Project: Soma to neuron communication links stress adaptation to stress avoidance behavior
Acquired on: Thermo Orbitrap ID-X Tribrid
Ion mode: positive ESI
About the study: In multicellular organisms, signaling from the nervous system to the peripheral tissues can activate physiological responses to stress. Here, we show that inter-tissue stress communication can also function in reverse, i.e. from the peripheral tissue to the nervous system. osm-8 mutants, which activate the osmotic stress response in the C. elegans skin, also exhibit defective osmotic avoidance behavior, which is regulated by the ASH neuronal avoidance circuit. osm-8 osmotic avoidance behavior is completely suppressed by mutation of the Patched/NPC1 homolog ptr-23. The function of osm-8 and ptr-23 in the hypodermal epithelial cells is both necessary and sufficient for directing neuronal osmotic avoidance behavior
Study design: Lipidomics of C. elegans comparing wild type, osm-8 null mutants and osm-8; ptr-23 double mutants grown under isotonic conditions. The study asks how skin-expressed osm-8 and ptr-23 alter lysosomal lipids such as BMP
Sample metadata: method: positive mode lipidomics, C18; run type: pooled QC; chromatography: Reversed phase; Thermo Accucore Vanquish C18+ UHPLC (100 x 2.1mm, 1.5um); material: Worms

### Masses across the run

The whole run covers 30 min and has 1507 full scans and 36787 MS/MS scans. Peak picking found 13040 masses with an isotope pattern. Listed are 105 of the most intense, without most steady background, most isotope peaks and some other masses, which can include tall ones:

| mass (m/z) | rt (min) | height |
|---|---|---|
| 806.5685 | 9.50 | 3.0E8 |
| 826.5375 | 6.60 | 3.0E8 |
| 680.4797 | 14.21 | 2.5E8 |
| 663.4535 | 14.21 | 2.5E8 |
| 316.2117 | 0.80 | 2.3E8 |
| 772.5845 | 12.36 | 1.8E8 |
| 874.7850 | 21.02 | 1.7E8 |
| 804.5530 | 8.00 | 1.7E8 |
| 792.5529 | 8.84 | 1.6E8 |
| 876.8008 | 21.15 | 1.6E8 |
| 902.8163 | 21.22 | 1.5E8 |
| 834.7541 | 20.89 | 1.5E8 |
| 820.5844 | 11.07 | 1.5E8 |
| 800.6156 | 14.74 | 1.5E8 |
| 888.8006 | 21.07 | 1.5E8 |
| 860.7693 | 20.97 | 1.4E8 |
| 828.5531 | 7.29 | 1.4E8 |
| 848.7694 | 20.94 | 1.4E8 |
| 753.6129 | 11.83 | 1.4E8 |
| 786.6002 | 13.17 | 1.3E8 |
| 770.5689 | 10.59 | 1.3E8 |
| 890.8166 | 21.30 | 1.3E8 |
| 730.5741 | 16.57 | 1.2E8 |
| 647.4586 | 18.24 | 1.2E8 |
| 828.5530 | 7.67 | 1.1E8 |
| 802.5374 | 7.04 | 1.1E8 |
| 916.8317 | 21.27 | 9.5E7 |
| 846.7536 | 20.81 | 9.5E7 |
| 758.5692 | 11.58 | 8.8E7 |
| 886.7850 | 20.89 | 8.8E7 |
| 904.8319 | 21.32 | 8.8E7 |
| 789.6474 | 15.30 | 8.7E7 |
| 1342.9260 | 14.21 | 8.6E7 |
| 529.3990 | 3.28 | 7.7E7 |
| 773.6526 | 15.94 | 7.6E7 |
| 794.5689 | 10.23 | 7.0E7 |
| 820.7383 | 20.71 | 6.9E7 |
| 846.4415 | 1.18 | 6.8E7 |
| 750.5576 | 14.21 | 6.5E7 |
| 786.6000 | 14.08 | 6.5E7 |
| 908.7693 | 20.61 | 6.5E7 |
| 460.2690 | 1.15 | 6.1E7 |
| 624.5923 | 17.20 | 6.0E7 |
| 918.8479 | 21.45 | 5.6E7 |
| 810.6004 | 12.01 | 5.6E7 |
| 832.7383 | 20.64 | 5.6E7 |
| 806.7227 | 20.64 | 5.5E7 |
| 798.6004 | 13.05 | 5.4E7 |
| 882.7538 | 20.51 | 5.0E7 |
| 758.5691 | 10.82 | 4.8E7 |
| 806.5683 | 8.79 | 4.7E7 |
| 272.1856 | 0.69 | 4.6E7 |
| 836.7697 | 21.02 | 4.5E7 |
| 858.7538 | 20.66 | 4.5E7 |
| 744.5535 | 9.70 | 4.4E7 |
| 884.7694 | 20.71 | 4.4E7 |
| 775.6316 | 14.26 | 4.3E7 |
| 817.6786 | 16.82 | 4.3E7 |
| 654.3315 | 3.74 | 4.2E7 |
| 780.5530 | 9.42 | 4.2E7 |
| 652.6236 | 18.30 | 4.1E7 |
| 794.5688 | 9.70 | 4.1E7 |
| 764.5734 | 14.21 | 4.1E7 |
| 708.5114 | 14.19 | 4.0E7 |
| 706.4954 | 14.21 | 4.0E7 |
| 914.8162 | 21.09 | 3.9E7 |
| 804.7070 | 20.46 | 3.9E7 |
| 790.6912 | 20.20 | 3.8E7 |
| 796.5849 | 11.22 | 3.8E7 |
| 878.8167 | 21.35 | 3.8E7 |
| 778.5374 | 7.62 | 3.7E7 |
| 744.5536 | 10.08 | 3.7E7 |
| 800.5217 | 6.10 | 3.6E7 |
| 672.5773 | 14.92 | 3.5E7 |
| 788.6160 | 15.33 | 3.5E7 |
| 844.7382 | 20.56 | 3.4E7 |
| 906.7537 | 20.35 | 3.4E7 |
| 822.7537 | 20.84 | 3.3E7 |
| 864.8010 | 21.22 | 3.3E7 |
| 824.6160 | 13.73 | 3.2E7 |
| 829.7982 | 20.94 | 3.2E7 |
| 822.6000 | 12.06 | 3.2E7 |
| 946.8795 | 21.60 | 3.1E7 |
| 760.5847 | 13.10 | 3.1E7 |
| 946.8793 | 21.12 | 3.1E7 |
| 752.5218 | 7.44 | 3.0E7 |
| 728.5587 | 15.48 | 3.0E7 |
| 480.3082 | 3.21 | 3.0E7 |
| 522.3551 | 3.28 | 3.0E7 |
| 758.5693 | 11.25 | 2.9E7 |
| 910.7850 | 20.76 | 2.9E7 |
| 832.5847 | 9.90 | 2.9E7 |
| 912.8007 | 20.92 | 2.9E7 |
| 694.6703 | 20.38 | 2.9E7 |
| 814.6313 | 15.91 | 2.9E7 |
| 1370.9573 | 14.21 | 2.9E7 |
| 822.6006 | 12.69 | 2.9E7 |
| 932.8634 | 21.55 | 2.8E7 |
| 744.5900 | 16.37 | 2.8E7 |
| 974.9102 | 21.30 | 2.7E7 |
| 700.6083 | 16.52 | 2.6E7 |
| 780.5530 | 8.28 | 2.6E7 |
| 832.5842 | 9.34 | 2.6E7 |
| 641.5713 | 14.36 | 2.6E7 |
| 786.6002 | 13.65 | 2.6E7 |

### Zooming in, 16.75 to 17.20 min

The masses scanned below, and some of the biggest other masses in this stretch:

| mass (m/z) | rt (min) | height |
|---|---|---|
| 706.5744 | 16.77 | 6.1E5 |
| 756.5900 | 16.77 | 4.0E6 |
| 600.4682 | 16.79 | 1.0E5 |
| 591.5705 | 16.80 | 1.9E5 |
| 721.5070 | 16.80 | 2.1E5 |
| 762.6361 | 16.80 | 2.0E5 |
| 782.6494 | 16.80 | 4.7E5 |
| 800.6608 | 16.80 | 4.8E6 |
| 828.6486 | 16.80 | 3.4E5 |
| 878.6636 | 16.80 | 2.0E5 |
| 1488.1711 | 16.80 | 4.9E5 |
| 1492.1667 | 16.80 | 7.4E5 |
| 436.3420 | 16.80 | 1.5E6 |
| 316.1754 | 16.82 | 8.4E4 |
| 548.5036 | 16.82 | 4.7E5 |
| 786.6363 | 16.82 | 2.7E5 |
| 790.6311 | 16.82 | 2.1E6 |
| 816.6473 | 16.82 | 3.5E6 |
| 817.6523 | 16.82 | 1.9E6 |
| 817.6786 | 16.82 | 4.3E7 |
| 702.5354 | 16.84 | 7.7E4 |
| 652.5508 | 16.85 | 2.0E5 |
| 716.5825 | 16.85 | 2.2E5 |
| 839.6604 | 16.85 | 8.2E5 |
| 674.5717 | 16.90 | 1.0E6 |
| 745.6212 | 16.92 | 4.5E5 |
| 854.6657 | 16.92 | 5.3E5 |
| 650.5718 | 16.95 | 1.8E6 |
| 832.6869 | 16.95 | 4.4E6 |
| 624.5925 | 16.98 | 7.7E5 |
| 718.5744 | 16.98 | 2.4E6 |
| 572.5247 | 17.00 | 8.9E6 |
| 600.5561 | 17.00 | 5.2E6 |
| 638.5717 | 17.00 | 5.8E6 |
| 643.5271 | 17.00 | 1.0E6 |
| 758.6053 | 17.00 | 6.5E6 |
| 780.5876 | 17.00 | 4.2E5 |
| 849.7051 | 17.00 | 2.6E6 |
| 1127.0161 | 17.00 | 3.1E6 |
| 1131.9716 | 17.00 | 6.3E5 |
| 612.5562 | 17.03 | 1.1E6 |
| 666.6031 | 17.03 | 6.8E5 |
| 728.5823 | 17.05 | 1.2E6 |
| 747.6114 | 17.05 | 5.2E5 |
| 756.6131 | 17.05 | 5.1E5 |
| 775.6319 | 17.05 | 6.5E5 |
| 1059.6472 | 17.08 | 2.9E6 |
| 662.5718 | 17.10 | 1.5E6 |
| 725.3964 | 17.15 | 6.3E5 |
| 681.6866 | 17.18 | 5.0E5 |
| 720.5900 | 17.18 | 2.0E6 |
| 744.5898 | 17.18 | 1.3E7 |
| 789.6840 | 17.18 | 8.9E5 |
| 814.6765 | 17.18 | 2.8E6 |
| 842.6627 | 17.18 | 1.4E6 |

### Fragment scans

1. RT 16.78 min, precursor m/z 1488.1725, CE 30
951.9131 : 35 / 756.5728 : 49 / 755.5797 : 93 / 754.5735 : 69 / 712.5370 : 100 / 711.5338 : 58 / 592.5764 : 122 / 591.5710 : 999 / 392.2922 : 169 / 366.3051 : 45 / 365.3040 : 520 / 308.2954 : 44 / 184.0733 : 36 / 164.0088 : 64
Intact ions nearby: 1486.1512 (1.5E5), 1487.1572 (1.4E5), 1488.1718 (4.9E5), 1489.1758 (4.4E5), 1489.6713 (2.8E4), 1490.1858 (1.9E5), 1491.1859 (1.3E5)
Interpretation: Ion formula probably C84H165N2O14P2+. Another ion of the same compound would help confirm this. Some main peaks are unassigned, so the spectrum may be mixed.

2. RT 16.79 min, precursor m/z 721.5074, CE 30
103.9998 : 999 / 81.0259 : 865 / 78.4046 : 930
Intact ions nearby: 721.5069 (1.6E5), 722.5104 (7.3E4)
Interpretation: Ion formula probably C44H70N2O4P+. Another ion of the same compound would help confirm this. Some main peaks are unassigned, so the spectrum may be mixed.

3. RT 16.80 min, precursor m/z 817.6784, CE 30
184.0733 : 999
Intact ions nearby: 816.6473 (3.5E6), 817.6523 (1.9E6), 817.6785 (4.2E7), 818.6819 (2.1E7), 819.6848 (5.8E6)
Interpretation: Ion formula probably C46H94N2O7P+.
Assigned peaks: m/z 184.0733 C5H15NO4P+

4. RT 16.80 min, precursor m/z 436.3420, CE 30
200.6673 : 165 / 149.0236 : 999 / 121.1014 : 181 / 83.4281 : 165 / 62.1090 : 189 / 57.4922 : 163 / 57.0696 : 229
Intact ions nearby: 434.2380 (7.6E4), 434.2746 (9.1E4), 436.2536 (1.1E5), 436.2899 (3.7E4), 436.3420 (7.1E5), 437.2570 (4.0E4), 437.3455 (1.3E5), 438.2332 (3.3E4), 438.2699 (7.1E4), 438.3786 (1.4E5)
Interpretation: The ion is C26H46NO4+. Likely class: Benzene and substituted derivatives.
Assigned peaks: m/z 57.0696 C4H9+; m/z 121.1014 C9H13+; m/z 149.0236 C8H5O3+
Possible structures for C26H42O4 [M+NH4]+ (probability): 0.26 Diisononyl phthalate, CC(C)CCCCCCOC(=O)c1ccccc1C(=O)OCCCCCCC(C)C; 0.03 Octyl decyl phthalate, CCCCCCCCCCOC(=O)c1ccccc1C(=O)OCCCCCCCC; 0.71 none of these

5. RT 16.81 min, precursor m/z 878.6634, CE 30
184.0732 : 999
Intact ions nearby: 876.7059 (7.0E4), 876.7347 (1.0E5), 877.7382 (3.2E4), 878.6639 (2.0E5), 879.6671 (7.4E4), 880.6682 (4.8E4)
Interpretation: Ion C51H93NO8P+, likely [M+H]+ of C51H92NO8P; structure open. Likely class: Glycerophospholipids.
Assigned peaks: m/z 184.0732 C5H15NO4P+

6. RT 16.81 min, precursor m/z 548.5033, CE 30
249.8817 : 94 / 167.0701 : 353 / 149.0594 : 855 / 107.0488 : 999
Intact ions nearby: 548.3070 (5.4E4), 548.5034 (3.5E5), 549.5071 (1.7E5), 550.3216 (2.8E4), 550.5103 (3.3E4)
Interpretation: [M+NH4]+ of C35H62O3; probably Irganox 1076, CCCCCCCCCCCCCCCCCCOC(=O)CCc1cc(C(C)(C)C)c(O)c(C(C)(C)C)c1 or a near isomer.
Assigned peaks: m/z 107.0488 C7H7O+; m/z 149.0594 C9H9O2+; m/z 167.0701 C9H11O3+
Possible structures for C35H62O3 [M+NH4]+ (probability): 0.30 Irganox 1076, CCCCCCCCCCCCCCCCCCOC(=O)CCc1cc(C(C)(C)C)c(O)c(C(C)(C)C)c1; 0.23 hexacosyl 3-(4-hydroxyphenyl)propanoate, CCCCCCCCCCCCCCCCCCCCCCCCCCOC(=O)CCc1ccc(O)cc1; 0.47 none of these

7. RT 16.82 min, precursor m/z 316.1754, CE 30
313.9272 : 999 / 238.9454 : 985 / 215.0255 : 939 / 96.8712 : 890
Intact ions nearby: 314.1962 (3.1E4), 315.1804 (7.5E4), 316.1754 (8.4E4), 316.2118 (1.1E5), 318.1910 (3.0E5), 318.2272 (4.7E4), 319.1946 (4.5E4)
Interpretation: Ion formula probably C15H26NO6+. Another ion of the same compound would help confirm this. Some main peaks are unassigned, so the spectrum may be mixed. The spectrum may be mixed.

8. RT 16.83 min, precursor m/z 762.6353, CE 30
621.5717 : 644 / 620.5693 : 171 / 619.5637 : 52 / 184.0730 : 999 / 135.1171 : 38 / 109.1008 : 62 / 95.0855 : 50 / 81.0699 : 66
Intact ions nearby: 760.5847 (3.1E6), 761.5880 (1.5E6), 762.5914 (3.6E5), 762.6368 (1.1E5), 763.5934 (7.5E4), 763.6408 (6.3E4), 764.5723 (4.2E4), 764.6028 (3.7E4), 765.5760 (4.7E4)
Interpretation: Ion formula probably C43H89NO7P+. Likely class: Glycerophospholipids. The spectrum may be mixed.
Assigned peaks: m/z 81.0699 C6H9+; m/z 95.0855 C7H11+; m/z 109.1008 C8H13+; m/z 184.0730 C5H15NO4P+; m/z 619.5637 C40H75O4+

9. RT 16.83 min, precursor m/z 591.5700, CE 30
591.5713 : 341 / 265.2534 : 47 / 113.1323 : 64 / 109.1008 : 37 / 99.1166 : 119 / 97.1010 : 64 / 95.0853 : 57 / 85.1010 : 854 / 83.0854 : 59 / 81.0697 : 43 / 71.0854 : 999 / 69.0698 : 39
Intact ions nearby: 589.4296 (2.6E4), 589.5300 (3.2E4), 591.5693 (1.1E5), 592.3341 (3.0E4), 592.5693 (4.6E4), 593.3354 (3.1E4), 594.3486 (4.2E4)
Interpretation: Formula candidates: C39H75O3+, score 0.77. Assuming C39H75O3+: assigned ions: 113.1323 C8H17+, 99.1166 C7H15+, 97.1010 C7H13+, 95.0853 C7H11+, 85.1010 C6H13+, 83.0854 C6H11+, 81.0697 C6H9+, 71.0854 C5H11+. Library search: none.

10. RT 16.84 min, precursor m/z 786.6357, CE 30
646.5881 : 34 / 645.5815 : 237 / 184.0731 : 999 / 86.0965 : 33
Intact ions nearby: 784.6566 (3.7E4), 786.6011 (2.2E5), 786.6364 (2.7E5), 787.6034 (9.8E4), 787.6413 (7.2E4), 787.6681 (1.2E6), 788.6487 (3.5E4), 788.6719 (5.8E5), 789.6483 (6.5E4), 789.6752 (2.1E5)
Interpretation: Ion formula probably C45H89NO7P+.
Assigned peaks: m/z 184.0731 C5H15NO4P+; m/z 645.5815 C42H77O4+

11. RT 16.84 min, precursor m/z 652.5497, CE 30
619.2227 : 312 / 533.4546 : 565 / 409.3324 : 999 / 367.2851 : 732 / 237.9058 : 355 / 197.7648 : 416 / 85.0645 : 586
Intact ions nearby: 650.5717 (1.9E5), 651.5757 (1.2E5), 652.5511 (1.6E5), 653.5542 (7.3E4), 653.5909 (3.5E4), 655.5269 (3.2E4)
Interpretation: Ion formula probably C39H74NO6+. A better scan would help confirm this.

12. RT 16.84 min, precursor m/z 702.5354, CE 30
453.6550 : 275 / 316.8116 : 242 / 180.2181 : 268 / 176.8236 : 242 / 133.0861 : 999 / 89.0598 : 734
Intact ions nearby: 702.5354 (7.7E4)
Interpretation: Ion formula probably C35H76NO12+.
Assigned peaks: m/z 89.0598 C4H9O2+; m/z 133.0861 C6H13O3+

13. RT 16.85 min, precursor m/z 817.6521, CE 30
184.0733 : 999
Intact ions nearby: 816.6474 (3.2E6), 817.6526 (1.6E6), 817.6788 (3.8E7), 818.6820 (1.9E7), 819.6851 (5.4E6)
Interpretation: Lipid PC 38:1 (C46H90NO8P, [M+H]+); chains and positions are not fixed. The selected precursor is its M+1 isotope peak. The spectrum may be mixed.

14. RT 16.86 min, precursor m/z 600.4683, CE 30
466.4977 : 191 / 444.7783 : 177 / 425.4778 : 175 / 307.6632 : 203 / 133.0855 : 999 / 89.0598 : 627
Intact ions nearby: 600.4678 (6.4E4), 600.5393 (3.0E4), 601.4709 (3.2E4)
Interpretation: [M+NH4]+ of C30H62O10; a weak lead is Polidocanol, CCCCCCCCCCCCOCCOCCOCCOCCOCCOCCOCCOCCOCCO or something close to it. Likely class: Organooxygen compounds.
Assigned peaks: m/z 89.0598 C4H9O2+; m/z 133.0855 C6H13O3+

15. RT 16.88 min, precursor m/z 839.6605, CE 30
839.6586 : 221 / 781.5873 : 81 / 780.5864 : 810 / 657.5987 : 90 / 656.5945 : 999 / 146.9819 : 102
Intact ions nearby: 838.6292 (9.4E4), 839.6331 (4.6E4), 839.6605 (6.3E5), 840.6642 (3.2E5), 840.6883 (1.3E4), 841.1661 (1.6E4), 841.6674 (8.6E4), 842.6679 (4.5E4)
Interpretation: Likely the lipid SM 41:1;O3 (C46H93N2O7P, [M+Na]+).
Assigned peaks: m/z 146.9819 C2H5NaO4P+; m/z 780.5864 C43H84NNaO7P+ loss of C3H9N; m/z 839.6586 C46H93N2NaO7P+ (precursor)

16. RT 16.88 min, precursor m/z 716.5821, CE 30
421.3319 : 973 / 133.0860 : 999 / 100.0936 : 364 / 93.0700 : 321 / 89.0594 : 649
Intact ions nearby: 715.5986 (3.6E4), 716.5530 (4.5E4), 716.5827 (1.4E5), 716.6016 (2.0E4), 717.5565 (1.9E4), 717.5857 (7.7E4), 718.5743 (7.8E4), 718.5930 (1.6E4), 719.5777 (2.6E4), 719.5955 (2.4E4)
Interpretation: Ion formula probably C44H78NO6+.
Assigned peaks: m/z 93.0700 C7H9+

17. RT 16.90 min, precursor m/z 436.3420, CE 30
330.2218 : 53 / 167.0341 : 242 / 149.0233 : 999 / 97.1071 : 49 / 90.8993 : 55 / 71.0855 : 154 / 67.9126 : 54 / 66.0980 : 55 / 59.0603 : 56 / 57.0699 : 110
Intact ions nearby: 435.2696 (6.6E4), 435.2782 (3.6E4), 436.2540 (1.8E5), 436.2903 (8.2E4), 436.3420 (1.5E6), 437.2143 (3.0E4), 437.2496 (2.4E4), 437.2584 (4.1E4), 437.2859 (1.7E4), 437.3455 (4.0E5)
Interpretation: Ion C26H46NO4+, likely [M+NH4]+ of C26H42O4; structure open. Likely class: Benzene and substituted derivatives.
Assigned peaks: m/z 57.0699 C4H9+; m/z 71.0855 C5H11+; m/z 149.0233 C8H5O3+; m/z 167.0341 C8H7O4+
Possible structures for C26H42O4 [M+NH4]+ (probability): 0.11 Dinonyl phthalate, CCCCCCCCCOC(=O)c1ccccc1C(=O)OCCCCCCCCC; 0.05 Octyl decyl phthalate, CCCCCCCCCCOC(=O)c1ccccc1C(=O)OCCCCCCCC; 0.04 1-O-heptyl 2-O-undecyl benzene-1,2-dicarboxylate, CCCCCCCCCCCOC(=O)c1ccccc1C(=O)OCCCCCCC; 0.03 bis(2-ethylheptyl) benzene-1,2-dicarboxylate, CCCCCC(CC)COC(=O)c1ccccc1C(=O)OCC(CC)CCCCC; 0.77 none of these

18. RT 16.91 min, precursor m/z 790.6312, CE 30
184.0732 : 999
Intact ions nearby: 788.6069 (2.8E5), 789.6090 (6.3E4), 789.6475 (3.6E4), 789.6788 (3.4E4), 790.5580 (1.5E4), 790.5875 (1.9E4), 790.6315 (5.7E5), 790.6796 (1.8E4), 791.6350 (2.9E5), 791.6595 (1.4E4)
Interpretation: Level 3: PC 36:0 | C44H88NO8P | [M+H]+.
Assigned peaks: m/z 184.0732 C5H15NO4P+

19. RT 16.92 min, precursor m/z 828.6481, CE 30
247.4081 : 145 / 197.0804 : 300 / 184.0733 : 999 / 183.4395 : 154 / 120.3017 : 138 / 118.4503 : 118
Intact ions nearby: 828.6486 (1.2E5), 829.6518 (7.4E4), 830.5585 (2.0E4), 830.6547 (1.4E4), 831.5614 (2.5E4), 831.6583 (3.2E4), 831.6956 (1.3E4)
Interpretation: Ion C47H91NO8P+, likely [M+H]+ of C47H90NO8P; structure open. Likely class: Glycerophospholipids. A better scan would help confirm this.
Assigned peaks: m/z 184.0733 C5H15NO4P+; m/z 197.0804 C10H13O4+

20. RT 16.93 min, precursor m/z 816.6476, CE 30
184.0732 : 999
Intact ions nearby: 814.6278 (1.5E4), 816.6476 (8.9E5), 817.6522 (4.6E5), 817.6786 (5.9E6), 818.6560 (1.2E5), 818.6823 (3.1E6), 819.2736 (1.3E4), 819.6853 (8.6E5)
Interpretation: Ion C46H91NO8P+, likely [M+H]+ of C46H90NO8P; structure open. Likely class: Glycerophospholipids.
Assigned peaks: m/z 184.0732 C5H15NO4P+

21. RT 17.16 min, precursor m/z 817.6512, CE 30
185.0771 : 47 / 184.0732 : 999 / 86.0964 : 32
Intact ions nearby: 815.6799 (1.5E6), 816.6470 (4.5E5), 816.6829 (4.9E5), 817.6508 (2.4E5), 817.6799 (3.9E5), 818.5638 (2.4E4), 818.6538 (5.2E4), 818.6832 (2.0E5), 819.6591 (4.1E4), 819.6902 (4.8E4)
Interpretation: Likely the lipid PC 38:1 (C46H90NO8P, [M+H]+). The selected precursor is its M+1 isotope peak. The spectrum may be mixed.

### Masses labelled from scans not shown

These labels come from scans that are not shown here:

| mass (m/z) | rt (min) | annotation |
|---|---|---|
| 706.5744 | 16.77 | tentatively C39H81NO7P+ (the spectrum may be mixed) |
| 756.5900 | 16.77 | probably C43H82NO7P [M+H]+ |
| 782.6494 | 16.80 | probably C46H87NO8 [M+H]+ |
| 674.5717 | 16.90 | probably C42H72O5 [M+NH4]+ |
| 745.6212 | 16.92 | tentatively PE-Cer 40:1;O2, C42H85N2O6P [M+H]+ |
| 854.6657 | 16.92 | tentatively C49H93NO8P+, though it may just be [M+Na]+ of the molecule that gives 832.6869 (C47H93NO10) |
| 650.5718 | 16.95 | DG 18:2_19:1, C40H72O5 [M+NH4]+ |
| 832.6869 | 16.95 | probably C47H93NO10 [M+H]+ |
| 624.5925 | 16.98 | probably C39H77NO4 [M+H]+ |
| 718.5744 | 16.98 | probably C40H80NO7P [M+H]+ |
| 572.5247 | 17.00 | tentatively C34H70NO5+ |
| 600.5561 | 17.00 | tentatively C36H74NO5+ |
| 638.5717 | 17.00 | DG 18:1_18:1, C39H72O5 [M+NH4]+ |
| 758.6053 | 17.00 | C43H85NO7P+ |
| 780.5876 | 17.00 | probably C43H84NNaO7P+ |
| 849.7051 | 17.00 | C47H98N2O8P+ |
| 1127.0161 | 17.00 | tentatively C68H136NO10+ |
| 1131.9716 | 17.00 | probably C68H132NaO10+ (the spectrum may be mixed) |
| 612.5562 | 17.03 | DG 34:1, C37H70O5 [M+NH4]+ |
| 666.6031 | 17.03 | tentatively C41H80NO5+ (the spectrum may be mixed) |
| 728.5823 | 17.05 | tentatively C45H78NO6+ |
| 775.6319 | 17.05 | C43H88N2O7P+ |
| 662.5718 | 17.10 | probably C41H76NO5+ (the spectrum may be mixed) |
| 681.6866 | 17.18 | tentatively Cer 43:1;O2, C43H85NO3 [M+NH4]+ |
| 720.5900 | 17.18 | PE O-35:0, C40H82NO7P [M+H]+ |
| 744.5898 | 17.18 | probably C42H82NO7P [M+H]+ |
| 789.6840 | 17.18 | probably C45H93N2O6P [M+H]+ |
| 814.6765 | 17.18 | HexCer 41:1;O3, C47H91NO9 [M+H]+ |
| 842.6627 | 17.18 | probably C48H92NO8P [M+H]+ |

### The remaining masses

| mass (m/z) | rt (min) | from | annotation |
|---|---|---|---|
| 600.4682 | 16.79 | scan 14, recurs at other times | tentatively Polidocanol or an isomer, C30H62O10 [M+NH4]+, usually a lab contaminant (perhaps background, or a peak's tail) |
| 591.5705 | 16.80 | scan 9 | not assigned |
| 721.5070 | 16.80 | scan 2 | tentatively C44H70N2O4P+ (the spectrum may be mixed) |
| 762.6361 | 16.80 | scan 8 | tentatively C43H89NO7P+ (the spectrum may be mixed) |
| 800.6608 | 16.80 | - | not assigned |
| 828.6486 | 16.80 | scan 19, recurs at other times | probably C47H90NO8P [M+H]+ (perhaps background, or a peak's tail) |
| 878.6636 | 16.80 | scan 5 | probably C51H92NO8P [M+H]+ |
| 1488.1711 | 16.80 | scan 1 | tentatively C84H165N2O14P2+ (the spectrum may be mixed) |
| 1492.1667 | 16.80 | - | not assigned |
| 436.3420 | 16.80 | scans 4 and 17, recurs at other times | probably C26H42O4 [M+NH4]+ (perhaps background, or a peak's tail) |
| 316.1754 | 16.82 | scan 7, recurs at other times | tentatively C15H26NO6+ (the spectrum may be mixed) (perhaps background, or a peak's tail) |
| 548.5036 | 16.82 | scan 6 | likely Irganox 1076 or an isomer, C35H62O3 [M+NH4]+, usually a lab contaminant |
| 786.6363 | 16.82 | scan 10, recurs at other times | tentatively C45H89NO7P+ (perhaps background, or a peak's tail) |
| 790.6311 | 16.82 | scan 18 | PC 36:0, C44H88NO8P [M+H]+ |
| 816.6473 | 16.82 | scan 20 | probably C46H90NO8P [M+H]+ |
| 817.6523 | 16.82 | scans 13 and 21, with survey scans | probably an isotope peak of 816.6473 |
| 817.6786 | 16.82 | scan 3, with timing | probably [M+H]+ of the molecule that gives 839.6604 (likely SM 41:1;O3) |
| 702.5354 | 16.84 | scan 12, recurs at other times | tentatively C35H76NO12+ (perhaps background, or a peak's tail) |
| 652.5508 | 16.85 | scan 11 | tentatively C39H74NO6+ |
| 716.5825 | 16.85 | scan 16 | tentatively C44H78NO6+ |
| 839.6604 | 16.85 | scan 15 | likely SM 41:1;O3, C46H93N2O7P [M+Na]+ |
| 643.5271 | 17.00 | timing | probably [M+Na]+ of the molecule that gives 638.5717 (DG 18:1_18:1) |
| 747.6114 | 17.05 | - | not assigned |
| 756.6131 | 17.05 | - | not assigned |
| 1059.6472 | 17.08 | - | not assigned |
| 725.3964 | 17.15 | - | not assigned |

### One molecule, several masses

- At 16.85 min, 2 masses probably come from one molecule, likely SM 41:1;O3 (C46H93N2O7P): 839.6604 [M+Na]+ and 817.6786 [M+H]+.
- At 17.00 min, 2 masses probably come from one molecule, DG 18:1_18:1 (C39H72O5): 638.5717 [M+NH4]+ and 643.5271 [M+Na]+.